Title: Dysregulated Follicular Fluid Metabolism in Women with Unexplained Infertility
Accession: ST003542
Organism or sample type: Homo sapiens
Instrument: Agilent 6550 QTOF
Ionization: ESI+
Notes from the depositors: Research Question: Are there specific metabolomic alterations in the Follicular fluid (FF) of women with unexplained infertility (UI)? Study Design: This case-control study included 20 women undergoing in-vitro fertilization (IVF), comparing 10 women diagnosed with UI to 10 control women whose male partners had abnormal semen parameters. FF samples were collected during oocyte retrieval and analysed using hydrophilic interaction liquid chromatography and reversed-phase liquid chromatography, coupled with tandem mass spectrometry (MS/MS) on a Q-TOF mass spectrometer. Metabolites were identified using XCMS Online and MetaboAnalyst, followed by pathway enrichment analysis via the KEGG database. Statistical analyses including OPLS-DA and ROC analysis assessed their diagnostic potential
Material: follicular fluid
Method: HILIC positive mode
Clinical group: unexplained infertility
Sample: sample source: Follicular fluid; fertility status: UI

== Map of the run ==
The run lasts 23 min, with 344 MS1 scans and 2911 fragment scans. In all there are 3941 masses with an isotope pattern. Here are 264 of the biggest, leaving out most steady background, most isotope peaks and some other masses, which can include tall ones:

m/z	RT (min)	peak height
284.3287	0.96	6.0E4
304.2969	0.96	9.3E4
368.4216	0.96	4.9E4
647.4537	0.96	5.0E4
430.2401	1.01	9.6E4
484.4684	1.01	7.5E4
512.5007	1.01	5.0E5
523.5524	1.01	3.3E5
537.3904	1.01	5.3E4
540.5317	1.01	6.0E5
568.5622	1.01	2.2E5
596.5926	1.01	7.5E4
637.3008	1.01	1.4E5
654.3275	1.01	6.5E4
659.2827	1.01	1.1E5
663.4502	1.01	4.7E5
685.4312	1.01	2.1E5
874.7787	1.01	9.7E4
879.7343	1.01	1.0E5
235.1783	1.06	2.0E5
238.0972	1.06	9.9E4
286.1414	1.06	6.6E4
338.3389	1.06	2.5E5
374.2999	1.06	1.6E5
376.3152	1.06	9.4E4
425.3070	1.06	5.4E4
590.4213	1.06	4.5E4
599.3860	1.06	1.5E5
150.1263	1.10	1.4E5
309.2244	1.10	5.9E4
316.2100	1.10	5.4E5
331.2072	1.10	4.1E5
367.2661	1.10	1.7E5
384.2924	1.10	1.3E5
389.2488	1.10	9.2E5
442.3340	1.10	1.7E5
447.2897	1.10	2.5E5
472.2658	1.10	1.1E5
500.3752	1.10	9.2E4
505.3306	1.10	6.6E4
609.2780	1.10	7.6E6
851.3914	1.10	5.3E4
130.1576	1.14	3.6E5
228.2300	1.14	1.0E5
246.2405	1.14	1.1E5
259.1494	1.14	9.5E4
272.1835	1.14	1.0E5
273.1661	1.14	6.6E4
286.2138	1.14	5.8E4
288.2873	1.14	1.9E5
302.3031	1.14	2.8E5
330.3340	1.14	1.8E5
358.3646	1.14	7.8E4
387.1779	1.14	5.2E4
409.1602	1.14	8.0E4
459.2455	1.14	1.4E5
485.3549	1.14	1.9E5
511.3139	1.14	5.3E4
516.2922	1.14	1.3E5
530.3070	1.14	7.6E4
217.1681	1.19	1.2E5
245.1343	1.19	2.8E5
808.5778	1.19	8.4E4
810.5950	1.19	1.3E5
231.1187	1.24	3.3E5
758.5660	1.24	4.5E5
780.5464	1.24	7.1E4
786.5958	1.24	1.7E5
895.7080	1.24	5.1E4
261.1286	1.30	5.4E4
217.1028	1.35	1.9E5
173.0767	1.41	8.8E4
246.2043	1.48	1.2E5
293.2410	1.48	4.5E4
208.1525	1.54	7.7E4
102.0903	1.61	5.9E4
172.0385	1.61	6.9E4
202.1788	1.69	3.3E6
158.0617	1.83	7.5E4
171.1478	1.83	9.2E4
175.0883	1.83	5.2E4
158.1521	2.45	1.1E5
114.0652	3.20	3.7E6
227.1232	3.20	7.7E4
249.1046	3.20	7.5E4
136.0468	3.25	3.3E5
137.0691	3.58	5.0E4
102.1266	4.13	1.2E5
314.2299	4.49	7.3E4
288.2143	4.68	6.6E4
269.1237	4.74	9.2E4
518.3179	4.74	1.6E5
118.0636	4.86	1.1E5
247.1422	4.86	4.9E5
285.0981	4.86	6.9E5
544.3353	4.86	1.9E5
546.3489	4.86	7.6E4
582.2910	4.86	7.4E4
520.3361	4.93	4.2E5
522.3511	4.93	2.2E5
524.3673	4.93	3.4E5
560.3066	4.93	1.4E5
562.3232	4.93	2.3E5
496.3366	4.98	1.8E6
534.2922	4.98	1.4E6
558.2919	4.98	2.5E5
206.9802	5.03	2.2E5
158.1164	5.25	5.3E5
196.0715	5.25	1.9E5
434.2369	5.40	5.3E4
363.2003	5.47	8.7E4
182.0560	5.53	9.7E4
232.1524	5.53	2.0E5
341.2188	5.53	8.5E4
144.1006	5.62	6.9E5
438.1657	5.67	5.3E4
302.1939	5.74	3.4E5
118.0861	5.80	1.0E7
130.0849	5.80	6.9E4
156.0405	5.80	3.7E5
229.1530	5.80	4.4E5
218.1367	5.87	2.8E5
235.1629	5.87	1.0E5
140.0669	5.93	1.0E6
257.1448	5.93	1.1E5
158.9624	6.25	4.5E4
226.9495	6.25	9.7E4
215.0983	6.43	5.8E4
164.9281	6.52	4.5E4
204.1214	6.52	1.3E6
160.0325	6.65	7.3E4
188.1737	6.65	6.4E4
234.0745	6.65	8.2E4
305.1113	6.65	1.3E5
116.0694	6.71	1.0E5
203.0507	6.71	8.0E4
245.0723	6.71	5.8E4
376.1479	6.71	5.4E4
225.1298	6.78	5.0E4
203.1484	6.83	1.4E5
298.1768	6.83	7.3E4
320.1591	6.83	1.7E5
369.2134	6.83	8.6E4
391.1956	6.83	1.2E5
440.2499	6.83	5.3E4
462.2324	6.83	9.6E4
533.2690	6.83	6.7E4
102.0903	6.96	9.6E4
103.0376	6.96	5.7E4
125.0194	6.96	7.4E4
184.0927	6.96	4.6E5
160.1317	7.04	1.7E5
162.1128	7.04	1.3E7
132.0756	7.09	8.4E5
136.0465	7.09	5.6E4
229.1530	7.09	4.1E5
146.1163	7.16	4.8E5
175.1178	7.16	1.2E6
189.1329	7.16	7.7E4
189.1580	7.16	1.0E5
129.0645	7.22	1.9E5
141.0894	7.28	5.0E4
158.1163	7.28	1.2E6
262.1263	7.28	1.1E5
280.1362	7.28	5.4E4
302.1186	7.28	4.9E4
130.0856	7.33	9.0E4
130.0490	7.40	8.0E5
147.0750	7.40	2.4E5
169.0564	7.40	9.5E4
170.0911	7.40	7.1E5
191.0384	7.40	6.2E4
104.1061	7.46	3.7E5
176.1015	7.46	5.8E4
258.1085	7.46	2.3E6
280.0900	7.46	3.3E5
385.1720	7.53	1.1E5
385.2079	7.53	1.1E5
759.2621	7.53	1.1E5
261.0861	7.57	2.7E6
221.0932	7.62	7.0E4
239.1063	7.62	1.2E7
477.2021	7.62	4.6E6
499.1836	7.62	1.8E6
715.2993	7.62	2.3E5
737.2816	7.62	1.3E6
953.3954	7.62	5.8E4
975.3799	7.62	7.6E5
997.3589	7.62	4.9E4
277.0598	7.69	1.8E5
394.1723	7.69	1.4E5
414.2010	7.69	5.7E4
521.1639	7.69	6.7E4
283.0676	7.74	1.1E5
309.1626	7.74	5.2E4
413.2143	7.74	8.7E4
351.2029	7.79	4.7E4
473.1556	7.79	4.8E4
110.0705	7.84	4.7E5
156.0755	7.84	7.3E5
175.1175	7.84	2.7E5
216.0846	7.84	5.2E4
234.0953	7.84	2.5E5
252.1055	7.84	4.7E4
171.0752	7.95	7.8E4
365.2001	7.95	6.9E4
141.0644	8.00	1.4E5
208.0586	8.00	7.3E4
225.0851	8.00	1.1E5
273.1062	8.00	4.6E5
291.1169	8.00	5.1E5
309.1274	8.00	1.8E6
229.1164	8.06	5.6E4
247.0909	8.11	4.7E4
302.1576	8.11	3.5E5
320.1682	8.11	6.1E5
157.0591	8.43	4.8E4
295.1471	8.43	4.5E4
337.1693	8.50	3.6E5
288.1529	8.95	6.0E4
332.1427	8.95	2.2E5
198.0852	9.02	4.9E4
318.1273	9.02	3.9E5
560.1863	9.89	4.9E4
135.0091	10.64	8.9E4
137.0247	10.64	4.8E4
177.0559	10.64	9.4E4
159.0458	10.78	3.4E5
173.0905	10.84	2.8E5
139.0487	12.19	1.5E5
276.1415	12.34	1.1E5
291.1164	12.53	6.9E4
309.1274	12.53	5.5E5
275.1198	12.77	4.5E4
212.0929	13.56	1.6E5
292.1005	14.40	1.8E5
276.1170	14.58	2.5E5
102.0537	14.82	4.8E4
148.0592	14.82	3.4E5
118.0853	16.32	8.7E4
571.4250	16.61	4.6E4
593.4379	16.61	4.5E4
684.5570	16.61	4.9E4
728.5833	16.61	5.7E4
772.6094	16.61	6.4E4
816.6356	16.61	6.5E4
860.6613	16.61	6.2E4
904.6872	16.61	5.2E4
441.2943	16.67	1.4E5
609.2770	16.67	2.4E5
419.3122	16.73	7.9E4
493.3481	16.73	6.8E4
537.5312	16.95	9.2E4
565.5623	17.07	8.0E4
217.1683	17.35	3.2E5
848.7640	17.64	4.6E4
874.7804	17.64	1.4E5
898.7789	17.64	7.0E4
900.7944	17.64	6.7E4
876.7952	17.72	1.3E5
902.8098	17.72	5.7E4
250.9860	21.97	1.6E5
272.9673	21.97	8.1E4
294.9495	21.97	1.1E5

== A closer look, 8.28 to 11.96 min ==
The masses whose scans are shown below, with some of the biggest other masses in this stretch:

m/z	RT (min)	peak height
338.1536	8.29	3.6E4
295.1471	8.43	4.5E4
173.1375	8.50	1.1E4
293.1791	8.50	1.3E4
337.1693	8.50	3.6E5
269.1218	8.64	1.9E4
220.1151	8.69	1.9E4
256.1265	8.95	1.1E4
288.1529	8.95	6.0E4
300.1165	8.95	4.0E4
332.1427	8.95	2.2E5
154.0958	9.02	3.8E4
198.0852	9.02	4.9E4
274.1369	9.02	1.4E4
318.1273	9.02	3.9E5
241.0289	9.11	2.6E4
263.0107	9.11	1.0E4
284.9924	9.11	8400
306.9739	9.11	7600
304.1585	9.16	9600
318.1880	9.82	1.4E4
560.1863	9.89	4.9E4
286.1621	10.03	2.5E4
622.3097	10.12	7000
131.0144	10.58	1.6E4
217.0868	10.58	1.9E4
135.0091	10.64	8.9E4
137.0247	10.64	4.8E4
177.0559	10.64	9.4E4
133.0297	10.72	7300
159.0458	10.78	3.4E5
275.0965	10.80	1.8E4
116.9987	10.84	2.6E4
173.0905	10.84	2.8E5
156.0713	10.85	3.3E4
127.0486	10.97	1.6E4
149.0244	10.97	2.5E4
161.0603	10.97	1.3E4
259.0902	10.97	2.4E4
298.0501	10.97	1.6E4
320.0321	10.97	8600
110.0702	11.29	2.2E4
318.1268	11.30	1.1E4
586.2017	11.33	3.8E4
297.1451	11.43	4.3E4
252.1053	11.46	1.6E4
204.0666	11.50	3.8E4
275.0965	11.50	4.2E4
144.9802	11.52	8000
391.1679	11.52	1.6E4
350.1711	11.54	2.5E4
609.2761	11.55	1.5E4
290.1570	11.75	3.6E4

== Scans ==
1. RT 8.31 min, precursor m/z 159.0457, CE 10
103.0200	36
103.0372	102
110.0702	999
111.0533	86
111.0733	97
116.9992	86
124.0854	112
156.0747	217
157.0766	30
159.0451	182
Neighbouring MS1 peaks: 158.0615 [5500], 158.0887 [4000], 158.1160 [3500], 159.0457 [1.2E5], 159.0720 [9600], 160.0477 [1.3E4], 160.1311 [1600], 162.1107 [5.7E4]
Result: Low-mass fragments fit 110.0702 C5H8N3+. Possible markers: 110.0702 (histidine immonium).

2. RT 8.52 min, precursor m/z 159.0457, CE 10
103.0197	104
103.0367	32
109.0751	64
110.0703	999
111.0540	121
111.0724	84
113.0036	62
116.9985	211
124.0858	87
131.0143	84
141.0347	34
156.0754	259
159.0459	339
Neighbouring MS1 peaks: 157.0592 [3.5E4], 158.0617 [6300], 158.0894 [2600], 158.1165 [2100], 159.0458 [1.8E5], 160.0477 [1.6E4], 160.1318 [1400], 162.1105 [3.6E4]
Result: Precursor loses C3H6 to 116.9985. Low-mass fragments fit 111.0540 C5H7N2O+.

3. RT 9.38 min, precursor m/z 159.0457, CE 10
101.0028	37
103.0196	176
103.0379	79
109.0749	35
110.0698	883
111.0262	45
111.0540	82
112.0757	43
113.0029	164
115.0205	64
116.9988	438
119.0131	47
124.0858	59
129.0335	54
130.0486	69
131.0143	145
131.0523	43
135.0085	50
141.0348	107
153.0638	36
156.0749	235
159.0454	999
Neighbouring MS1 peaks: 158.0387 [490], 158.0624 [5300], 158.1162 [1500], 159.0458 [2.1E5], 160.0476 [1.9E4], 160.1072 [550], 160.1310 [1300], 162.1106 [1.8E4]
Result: Precursor loses H2O to 141.0348, C2H4 to 131.0143, C3H6 to 116.9988, C2H6O to 113.0029. Low-mass fragments fit 111.0540 C5H7N2O+, 110.0698 C5H8N3+. Possible markers: 110.0698 (histidine immonium).

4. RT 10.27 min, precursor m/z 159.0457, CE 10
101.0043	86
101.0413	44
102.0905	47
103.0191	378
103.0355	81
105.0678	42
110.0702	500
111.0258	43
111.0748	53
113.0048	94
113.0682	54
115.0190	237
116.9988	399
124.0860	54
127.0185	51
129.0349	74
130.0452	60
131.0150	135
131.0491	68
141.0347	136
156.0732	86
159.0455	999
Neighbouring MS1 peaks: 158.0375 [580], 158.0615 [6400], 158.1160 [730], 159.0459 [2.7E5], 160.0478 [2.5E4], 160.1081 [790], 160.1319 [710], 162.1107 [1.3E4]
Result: Tentative composition C7H11O2S+. Possibly formed in the source.

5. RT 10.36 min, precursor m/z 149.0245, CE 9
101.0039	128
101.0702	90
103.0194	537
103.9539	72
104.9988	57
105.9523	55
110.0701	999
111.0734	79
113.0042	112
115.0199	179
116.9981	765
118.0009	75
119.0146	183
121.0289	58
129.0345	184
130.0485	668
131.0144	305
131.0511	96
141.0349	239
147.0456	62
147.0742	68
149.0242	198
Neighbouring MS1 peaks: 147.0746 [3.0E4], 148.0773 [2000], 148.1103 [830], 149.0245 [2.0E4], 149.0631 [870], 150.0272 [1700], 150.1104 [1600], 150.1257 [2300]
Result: Precursor loses H2O to 131.0144, CH2O to 119.0146, CH4O to 116.9981, CH2O2 to 103.0194.

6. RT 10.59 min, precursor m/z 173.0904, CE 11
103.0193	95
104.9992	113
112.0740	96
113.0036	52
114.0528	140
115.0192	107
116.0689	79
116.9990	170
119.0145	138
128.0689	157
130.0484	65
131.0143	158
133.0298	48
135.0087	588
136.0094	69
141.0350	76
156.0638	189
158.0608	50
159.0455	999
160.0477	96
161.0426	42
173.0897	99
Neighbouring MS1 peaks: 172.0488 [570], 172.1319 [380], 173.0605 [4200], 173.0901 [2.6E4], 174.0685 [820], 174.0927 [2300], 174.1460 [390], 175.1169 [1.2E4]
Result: Precursor loses NH3 to 156.0638, CH3NO to 128.0689. Low-mass fragments fit 130.0484 C5H8NO3+, 116.0689 C5H10NO2+.

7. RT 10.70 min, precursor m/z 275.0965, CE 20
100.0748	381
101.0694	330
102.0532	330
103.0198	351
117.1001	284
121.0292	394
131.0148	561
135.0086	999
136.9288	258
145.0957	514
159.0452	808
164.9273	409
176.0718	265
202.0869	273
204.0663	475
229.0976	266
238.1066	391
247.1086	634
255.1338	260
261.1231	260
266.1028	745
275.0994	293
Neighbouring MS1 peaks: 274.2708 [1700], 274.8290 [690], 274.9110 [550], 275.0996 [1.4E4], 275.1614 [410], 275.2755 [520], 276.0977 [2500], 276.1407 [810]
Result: Low-mass fragments fit 145.0957 C6H13N2O2+, 102.0532 C4H8NO2+, 101.0694 C4H9N2O+.

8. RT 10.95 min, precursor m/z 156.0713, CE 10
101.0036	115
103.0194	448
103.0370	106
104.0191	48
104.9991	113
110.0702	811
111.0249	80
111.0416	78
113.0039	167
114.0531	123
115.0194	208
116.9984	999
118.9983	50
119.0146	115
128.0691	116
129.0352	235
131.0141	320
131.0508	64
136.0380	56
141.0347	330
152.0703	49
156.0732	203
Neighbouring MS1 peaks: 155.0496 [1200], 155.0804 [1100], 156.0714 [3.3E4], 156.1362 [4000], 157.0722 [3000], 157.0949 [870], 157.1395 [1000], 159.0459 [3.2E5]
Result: Unknown.

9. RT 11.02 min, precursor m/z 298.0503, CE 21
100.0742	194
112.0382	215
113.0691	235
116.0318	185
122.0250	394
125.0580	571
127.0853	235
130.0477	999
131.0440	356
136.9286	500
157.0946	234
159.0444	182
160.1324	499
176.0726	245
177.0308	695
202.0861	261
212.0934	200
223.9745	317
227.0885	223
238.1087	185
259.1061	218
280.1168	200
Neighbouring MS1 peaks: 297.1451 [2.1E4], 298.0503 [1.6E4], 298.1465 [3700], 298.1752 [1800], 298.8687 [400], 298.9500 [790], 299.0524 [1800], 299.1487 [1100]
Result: Tentative composition C8H16N3O5S2+.

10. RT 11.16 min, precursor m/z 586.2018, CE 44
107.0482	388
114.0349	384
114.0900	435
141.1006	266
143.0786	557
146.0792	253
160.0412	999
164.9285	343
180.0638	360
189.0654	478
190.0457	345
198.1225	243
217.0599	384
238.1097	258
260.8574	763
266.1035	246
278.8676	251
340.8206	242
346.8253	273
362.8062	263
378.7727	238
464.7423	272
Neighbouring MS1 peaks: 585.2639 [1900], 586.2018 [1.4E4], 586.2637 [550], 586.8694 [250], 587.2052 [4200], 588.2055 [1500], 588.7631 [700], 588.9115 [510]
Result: Low-mass fragments fit 146.0792 C6H12NO3+.

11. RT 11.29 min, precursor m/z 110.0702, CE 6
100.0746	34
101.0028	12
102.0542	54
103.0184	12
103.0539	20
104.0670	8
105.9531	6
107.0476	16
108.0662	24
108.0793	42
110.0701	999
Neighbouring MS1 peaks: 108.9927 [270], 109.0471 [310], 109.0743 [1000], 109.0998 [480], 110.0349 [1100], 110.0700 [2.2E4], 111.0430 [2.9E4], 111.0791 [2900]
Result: The ion is C5H8N3+. Possibly formed in the source.

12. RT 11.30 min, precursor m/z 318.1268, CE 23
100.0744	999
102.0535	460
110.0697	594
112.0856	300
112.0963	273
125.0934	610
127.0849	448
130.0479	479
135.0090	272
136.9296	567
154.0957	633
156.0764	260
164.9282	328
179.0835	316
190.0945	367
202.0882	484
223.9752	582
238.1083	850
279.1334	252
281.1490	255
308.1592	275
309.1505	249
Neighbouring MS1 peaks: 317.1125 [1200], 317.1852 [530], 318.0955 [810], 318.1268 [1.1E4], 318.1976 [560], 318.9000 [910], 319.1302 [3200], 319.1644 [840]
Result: Low-mass fragments fit 154.0957 C7H12N3O+, 130.0479 C5H8NO3+, 112.0856 C5H10N3+, 110.0697 C5H8N3+, 102.0535 C4H8NO2+. Possible markers: 110.0697 (histidine immonium).

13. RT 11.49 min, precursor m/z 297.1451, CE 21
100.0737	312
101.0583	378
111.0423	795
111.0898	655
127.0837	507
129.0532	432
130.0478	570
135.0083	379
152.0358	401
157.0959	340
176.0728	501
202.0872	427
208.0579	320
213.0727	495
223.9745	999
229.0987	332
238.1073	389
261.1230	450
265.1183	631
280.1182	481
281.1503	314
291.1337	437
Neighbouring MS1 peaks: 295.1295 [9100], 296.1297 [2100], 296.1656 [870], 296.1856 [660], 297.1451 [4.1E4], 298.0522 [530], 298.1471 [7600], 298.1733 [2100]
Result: Precursor loses NH3 to 280.1182, CH4O to 265.1183, 2 H2O to 261.1230.

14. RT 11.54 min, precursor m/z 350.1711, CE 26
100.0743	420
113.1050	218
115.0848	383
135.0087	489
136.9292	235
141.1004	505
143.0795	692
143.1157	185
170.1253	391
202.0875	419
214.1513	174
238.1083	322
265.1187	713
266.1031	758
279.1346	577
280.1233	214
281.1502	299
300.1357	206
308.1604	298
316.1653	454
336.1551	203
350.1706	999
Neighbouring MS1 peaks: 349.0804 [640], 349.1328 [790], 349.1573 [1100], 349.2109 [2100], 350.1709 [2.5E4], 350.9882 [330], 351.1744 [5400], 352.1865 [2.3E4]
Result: Precursor loses C2H2O to 308.1604. Low-mass fragments fit 143.0795 C6H11N2O2+, 115.0848 C5H11N2O+.

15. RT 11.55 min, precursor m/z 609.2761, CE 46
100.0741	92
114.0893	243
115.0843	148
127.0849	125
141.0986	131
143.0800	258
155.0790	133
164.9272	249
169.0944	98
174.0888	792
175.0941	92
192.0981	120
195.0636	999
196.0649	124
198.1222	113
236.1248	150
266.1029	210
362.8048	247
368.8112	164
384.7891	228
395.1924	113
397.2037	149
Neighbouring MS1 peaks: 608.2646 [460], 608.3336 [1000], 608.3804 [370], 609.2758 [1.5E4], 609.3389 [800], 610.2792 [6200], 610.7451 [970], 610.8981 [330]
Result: Tentative composition C33H41N2O9+. The call may need more than this one scan.

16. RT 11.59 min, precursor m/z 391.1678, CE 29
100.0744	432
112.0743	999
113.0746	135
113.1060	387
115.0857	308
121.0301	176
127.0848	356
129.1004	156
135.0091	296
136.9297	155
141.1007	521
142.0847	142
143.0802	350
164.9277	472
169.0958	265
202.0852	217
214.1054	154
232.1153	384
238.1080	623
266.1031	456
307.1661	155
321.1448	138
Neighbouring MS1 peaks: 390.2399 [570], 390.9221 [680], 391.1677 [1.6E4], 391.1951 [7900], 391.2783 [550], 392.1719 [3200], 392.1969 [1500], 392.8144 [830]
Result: Low-mass fragments fit 143.0802 C6H11N2O2+, 115.0857 C5H11N2O+, 113.1060 C6H13N2+.

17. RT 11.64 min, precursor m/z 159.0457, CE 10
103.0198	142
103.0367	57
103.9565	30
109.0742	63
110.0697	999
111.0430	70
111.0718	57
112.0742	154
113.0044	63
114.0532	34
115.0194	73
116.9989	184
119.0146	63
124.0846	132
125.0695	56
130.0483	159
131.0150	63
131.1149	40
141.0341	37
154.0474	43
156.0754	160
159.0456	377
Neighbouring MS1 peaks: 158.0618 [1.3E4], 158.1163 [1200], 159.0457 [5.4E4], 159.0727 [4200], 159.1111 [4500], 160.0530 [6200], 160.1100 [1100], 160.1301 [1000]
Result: Precursor loses C3H6 to 116.9989. Low-mass fragments fit 110.0697 C5H8N3+. Possible markers: 110.0697 (histidine immonium).

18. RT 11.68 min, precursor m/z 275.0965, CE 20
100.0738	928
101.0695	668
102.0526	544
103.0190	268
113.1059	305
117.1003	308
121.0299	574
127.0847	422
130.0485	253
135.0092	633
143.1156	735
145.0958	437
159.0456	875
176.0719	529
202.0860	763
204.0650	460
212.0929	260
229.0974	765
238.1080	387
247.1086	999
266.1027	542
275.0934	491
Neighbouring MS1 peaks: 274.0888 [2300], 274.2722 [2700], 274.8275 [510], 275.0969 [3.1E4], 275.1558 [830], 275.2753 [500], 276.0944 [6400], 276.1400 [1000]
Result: Low-mass fragments fit 145.0958 C6H13N2O2+, 130.0485 C5H8NO3+, 101.0695 C4H9N2O+.

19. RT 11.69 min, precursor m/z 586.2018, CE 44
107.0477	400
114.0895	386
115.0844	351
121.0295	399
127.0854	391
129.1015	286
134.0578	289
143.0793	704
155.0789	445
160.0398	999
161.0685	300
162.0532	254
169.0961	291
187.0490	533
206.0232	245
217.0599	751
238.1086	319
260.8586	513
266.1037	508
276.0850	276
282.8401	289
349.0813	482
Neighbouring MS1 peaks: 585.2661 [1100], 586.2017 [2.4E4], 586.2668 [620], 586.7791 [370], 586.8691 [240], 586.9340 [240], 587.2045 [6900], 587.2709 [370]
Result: Low-mass fragments fit 129.1015 C6H13N2O+.

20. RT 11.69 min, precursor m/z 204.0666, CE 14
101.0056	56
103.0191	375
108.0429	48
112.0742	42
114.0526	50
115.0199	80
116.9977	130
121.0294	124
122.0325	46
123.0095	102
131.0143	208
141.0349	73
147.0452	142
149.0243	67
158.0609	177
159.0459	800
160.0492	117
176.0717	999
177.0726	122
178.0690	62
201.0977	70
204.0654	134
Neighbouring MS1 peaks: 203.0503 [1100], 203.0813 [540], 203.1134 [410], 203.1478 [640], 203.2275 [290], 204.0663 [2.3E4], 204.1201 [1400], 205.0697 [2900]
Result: Precursor loses CO to 176.0717, CH3NO to 159.0459, CH2O2 to 158.0609.

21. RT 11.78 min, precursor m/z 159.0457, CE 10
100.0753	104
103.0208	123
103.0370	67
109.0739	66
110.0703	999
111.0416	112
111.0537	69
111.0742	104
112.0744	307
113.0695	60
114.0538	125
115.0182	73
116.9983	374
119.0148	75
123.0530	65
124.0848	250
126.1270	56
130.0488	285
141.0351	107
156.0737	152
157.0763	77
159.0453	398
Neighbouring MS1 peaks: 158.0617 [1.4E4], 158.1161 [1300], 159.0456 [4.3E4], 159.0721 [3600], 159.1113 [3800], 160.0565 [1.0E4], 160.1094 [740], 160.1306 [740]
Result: Precursor loses H2O to 141.0351, C3H6 to 116.9983, CH4S to 111.0416. Low-mass fragments fit 113.0695 C5H9N2O+, 111.0537 C5H7N2O+.

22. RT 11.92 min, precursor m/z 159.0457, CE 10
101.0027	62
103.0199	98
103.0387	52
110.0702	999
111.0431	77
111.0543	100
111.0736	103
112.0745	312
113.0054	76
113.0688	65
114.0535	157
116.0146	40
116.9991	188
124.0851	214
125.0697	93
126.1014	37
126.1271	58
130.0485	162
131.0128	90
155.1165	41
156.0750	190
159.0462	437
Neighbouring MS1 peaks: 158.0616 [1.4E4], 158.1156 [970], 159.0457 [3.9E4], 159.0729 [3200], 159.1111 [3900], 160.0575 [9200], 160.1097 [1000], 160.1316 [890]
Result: Precursor loses C3H6 to 116.9991. Low-mass fragments fit 111.0543 C5H7N2O+, 110.0702 C5H8N3+. Possible markers: 110.0702 (histidine immonium).

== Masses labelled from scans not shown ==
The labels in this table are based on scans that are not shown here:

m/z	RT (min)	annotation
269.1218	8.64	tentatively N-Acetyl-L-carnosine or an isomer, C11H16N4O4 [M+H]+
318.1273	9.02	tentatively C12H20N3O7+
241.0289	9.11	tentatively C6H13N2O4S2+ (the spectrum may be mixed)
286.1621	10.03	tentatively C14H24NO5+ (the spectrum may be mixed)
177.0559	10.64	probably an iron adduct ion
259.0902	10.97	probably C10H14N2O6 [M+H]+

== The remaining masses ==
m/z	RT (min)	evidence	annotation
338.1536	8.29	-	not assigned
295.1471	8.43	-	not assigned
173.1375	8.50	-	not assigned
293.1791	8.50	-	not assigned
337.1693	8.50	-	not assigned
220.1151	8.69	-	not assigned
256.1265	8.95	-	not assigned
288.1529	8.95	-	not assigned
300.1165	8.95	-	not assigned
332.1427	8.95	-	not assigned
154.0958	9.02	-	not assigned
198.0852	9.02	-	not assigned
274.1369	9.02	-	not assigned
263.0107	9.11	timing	probably [M+Na]+ of the molecule that gives 241.0289 (tentatively C6H12N2O4S2)
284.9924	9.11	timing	probably [M+2Na-H]+ of the molecule that gives 241.0289 (tentatively C6H12N2O4S2)
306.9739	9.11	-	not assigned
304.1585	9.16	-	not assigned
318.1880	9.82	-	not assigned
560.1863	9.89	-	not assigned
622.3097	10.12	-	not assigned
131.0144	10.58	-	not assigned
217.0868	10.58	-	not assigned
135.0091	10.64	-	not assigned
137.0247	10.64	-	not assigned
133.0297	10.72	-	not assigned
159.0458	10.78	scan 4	tentatively C7H11O2S+
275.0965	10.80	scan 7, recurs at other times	not assigned (perhaps background, or a peak's tail)
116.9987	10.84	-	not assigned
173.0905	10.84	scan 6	not assigned
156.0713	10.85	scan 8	not assigned
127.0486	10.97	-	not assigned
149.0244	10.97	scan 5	not assigned
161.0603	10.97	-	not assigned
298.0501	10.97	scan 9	tentatively C8H16N3O5S2+
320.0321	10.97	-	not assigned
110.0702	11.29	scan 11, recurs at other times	probably C5H8N3+ (perhaps background, or a peak's tail)
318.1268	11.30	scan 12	not assigned
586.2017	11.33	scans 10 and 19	not assigned
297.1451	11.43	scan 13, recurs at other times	not assigned (perhaps background, or a peak's tail)
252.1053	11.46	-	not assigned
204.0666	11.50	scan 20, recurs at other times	not assigned (perhaps background, or a peak's tail)
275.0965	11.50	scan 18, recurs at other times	not assigned (perhaps background, or a peak's tail)
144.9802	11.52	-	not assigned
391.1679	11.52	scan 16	not assigned
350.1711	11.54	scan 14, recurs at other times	not assigned (perhaps background, or a peak's tail)
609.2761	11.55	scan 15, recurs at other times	tentatively C33H41N2O9+ (perhaps background, or a peak's tail)
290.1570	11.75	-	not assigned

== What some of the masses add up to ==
- At 9.11 min, 3 masses probably come from one molecule, C6H12N2O4S2: 241.0289 [M+H]+, 263.0107 [M+Na]+ and 284.9924 [M+2Na-H]+.